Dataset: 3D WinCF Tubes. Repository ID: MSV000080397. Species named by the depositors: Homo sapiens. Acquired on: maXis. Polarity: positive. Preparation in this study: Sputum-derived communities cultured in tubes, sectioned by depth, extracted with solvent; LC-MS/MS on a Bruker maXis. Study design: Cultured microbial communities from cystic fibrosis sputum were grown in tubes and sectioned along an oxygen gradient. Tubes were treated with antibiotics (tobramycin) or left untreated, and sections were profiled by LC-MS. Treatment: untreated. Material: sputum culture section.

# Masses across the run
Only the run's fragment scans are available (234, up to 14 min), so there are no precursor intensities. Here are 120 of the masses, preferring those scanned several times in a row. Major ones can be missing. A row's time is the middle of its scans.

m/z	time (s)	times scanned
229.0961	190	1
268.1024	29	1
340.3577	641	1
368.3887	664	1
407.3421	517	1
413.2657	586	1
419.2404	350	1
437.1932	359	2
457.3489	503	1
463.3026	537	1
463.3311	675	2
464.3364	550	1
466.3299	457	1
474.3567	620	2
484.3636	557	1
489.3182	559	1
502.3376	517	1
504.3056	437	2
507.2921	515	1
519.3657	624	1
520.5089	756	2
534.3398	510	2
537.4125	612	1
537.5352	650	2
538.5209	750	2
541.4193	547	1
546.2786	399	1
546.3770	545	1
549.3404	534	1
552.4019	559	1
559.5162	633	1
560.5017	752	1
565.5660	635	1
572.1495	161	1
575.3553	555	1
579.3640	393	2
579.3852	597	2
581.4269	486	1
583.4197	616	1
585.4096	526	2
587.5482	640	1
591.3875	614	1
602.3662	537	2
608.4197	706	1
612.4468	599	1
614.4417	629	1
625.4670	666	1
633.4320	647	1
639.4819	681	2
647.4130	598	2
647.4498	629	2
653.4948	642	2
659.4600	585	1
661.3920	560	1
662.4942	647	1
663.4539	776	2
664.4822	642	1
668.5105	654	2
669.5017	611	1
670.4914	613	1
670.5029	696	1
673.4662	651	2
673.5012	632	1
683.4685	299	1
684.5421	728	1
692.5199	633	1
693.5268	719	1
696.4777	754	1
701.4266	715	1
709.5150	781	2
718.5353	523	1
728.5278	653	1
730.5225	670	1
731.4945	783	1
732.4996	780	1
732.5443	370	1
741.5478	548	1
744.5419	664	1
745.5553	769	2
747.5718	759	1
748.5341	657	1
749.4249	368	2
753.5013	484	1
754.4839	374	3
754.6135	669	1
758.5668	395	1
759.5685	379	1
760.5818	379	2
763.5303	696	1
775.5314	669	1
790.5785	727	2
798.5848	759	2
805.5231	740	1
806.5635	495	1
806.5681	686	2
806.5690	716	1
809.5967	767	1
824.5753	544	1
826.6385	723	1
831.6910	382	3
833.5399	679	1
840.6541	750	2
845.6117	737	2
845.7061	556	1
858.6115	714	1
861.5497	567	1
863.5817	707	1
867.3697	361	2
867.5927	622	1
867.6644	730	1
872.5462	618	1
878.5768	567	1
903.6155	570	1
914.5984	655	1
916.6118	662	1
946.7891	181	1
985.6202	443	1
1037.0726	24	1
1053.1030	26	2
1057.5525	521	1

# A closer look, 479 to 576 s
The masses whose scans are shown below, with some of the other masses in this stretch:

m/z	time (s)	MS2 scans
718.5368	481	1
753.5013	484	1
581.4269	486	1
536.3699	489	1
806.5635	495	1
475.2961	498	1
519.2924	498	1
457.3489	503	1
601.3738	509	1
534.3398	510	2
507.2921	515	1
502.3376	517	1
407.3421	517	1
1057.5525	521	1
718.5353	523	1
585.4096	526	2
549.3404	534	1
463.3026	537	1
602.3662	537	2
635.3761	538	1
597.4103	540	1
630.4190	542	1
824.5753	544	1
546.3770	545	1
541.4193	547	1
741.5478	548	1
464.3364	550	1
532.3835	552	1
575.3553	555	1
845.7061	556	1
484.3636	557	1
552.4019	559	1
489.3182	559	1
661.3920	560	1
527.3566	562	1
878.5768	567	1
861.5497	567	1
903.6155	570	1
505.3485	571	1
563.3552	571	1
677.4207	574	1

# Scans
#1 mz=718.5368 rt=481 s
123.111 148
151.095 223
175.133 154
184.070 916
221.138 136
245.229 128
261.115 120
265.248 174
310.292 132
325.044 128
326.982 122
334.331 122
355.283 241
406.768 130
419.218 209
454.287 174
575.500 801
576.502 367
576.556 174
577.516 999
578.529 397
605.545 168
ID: Composition C39H77NO8P+; not identified further. Class: Glycerophospholipids.
Assigned peaks: m/z 151.095 C6H15O4+ | m/z 175.133 C9H19O3+ | m/z 355.283 C21H39O4+ | m/z 419.218 C20H36O7P+ | m/z 575.500 C37H67O4+ | m/z 577.516 C37H69O4+ | m/z 578.529 C33H73NO4P+

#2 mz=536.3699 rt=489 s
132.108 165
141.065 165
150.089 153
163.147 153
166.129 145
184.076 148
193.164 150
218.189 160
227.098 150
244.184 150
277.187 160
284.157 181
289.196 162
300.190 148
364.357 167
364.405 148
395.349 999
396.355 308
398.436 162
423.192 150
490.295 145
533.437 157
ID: Best ion formula, uncertain: C27H55NO7P+.

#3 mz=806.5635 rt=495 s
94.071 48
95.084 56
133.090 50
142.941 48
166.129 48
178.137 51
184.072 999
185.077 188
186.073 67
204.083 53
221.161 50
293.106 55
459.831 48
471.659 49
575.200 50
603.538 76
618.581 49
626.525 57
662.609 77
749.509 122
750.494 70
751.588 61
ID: C46H81NO8P+; most likely C46H80NO8P as [M+H]+. No structure assigned.
Assigned peaks: m/z 95.084 C7H11+ | m/z 603.538 C39H71O4+ | m/z 618.581 C40H76NO3+ | m/z 749.509 C43H74O8P+ (C3H7N lost)

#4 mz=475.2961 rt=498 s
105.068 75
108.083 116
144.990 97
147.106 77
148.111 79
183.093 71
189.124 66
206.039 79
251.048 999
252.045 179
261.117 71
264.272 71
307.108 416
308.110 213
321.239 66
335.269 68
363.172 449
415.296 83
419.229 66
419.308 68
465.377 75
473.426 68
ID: Best ion formula, uncertain: C28H44O4P+.

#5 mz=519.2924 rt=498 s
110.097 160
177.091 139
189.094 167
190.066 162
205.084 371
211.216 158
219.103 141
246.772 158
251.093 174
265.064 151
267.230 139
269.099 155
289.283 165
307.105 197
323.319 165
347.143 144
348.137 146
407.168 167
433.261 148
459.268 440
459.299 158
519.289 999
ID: Precursor loses C2H4O2 to 459.268. Small ions: 110.097 C7H12N+. No confident formula. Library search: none.

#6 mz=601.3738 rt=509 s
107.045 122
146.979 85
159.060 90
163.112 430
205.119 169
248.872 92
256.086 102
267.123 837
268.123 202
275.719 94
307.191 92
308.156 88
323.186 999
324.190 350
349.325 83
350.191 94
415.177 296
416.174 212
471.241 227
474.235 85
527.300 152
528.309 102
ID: C35H53O8+; most likely C35H52O8 as [M+H]+. No structure assigned.
Assigned peaks: m/z 163.112 C11H15O+ | m/z 267.123 C14H19O5+ | m/z 307.191 C18H27O4+ | m/z 323.186 C18H27O5+ | m/z 415.177 C23H27O7+ | m/z 527.300 C31H43O7+ (C4H10O lost)
Chance of each structure for C35H52O8 [M+H]+: CC(C)(C)c1cc(CCC(=O)OCC(CO)(CO)COC(=O)CCc2cc(C(C)(C)C)c(O)c(C(C)(C)C)c2)ccc1O (in silico), p=0.12 | other, p=0.88

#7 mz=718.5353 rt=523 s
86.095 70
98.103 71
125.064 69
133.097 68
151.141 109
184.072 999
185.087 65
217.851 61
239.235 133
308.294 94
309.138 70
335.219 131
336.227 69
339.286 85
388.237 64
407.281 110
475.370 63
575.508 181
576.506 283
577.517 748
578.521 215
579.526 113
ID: Composition C39H77NO8P+; not identified further.
Assigned peaks: m/z 86.095 C5H12N+ | m/z 239.235 C16H31O+ | m/z 308.294 C20H38NO+ | m/z 335.219 C20H31O4+ | m/z 336.227 C16H35NO4P+ | m/z 339.286 C21H39O3+ | m/z 576.506 C33H71NO4P+ | m/z 577.517 C37H69O4+

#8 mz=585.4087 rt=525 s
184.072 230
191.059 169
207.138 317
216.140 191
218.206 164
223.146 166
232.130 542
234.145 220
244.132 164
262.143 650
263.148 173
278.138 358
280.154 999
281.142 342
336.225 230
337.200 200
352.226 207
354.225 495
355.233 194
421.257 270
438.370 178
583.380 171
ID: Tentative formulas, best first: C31H57N2O8+ 0.15. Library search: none.

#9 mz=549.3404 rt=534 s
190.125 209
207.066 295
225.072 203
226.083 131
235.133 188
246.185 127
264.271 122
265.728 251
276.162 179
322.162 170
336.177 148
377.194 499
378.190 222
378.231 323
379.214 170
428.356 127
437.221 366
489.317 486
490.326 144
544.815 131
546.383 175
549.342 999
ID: Composition C29H50NaO8+; not identified further. A better scan would help confirm this.

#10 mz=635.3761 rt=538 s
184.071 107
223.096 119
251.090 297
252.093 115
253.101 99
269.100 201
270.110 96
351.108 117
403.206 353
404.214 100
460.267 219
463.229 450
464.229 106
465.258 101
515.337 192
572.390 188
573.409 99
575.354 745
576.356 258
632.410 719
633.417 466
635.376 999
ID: C33H56NaO10+; most likely C33H56O10 as [M+Na]+. No structure assigned.
Assigned peaks: m/z 223.096 C12H15O4+ | m/z 253.101 C20H13+ | m/z 403.206 C21H32NaO6+ | m/z 463.229 C23H36NaO8+ | m/z 575.354 C31H52NaO8+ (C2H4O2 lost) | m/z 635.376 C33H56NaO10+ precursor

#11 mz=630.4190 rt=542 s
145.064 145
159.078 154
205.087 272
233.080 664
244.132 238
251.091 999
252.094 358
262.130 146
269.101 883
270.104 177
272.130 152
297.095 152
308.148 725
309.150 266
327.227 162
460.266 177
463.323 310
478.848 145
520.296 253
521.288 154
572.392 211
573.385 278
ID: Appears at about the same time as scan 10, and together they fit one molecule, C33H56O10, as [M+Na]+ there and [M+NH4]+ here. That would make the ion C33H60NO10+.
Assigned peaks: m/z 145.064 C10H9O+ | m/z 205.087 C12H13O3+ | m/z 233.080 C13H13O4+ | m/z 244.132 C15H18NO2+ | m/z 251.091 C13H15O5+ | m/z 262.130 C11H20NO6+ | m/z 269.101 C13H17O6+ | m/z 297.095 C14H17O7+ | m/z 308.148 C16H22NO5+ | m/z 463.323 C24H47O8+

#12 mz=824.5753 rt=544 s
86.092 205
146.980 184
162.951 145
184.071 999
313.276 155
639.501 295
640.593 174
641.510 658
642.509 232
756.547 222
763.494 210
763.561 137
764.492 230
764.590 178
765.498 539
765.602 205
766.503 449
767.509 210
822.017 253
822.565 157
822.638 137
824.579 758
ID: Best ion formula, uncertain: C44H84NNaO9P+.
Assigned peaks: m/z 146.980 C2H5NaO4P+ | m/z 765.498 C41H75NaO9P+ (C3H9N lost) | m/z 766.503 C40H74NNaO9P+ (C4H10 lost) | m/z 824.579 C44H84NNaO9P+ precursor

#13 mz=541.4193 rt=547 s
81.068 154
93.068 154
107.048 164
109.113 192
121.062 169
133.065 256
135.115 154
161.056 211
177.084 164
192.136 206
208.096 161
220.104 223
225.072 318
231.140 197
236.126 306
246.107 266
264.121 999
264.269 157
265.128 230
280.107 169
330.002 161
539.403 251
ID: No confident formula. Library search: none.

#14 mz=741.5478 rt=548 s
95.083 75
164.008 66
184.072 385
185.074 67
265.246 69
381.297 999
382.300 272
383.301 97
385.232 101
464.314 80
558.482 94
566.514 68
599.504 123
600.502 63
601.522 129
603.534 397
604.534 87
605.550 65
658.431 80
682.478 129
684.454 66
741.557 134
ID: Tentatively the lipid SM 34:1;O3 (C39H79N2O7P, [M+Na]+). A better scan would help confirm this.
Assigned peaks: m/z 164.008 C2H8NNaO4P+ | m/z 464.314 C23H47NO6P+ | m/z 682.478 C36H70NNaO7P+ (C3H9N lost) | m/z 741.557 C39H79N2NaO7P+ precursor

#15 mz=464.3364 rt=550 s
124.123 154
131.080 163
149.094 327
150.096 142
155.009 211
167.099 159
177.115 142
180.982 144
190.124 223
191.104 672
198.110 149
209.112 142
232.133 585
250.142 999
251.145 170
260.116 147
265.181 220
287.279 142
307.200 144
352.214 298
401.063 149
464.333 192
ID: Best ion formula, uncertain: C27H46NO5+. Much of the strong signal is not assigned to this ion.

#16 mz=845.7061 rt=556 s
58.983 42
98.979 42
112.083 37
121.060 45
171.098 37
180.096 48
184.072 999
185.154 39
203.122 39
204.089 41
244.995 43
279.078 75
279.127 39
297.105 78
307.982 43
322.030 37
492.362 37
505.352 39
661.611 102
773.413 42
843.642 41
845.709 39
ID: Tentatively the lipid PC O-40:2 (C48H94NO7P, [M+NH4]+). A better scan would help confirm this.
Assigned peaks: m/z 121.060 C3H9N2O3+ | m/z 845.709 C48H98N2O7P+ precursor

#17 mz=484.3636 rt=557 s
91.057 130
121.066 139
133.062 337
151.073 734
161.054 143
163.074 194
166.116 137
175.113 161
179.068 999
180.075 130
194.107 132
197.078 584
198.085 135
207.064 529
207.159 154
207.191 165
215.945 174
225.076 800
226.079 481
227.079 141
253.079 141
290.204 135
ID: Best ion formula, uncertain: C27H50NO6+. Much of the strong signal is not assigned to this ion.

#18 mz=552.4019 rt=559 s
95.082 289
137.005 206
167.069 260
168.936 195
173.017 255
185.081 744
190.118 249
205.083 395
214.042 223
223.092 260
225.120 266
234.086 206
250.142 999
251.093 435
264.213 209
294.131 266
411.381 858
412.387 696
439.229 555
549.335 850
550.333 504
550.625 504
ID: [M+H]+ of LPE 23:0, C28H58NO7P (rule-based lipid annotation).
Assigned peaks: m/z 167.069 C9H11O3+ | m/z 185.081 C9H13O4+ | m/z 234.086 C9H17NO4P+ | m/z 250.142 C14H20NO3+ | m/z 411.381 C26H51O3+

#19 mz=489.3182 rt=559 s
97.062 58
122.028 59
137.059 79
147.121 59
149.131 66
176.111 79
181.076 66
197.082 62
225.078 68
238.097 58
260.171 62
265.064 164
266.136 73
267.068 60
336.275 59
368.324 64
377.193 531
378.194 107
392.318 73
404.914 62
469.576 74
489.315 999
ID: Best ion formula, uncertain: C27H46NaO6+. This ion alone may not settle the call.

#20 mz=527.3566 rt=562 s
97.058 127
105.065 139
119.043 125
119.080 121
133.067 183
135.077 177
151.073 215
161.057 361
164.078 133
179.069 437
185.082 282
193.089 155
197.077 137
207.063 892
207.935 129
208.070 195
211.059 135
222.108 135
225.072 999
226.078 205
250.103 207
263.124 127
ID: Best ion formula, uncertain: C29H51O8+. This ion alone may not settle the call. Much of the strong signal is not assigned to this ion.

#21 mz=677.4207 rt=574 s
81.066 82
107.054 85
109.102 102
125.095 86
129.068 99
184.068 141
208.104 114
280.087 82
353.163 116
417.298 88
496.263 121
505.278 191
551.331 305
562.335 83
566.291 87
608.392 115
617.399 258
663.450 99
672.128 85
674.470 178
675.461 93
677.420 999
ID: Precursor loses C2H4O2 to 617.399. No confident formula. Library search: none.

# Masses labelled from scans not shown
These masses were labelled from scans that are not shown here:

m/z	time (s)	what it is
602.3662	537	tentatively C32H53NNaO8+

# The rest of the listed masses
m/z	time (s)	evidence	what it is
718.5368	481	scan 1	C39H77NO8P+
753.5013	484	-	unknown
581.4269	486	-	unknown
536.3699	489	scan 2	tentatively C27H55NO7P+
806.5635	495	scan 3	probably C46H80NO8P [M+H]+
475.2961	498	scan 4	tentatively C28H44O4P+
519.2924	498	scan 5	unknown
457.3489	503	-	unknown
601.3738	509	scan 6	probably C35H52O8 [M+H]+
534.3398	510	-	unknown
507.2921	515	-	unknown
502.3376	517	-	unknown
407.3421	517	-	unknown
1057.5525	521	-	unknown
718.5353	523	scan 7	C39H77NO8P+
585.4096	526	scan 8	unknown
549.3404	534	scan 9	probably C29H50NaO8+
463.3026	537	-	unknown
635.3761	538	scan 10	probably C33H56O10 [M+Na]+
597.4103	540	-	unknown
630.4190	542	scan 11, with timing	probably [M+NH4]+ of the molecule that gives 635.3761 (C33H56O10)
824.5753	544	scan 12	tentatively C44H84NNaO9P+
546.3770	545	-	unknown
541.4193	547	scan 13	unknown
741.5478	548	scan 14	tentatively SM 34:1;O3, C39H79N2O7P [M+Na]+
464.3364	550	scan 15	tentatively C27H46NO5+ (the spectrum may be mixed)
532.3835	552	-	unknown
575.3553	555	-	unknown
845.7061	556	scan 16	tentatively PC O-40:2, C48H94NO7P [M+NH4]+
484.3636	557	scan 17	tentatively C27H50NO6+ (the spectrum may be mixed)
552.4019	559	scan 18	LPE 23:0, C28H58NO7P [M+H]+
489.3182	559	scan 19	tentatively C27H46NaO6+
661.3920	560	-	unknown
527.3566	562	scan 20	tentatively C29H51O8+ (the spectrum may be mixed)
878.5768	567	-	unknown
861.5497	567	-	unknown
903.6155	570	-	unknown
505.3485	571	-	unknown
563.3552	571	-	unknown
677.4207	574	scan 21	unknown

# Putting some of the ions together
- At 538 s, 2 masses probably come from one molecule, C33H56O10: 635.3761 [M+Na]+ and 630.4190 [M+NH4]+.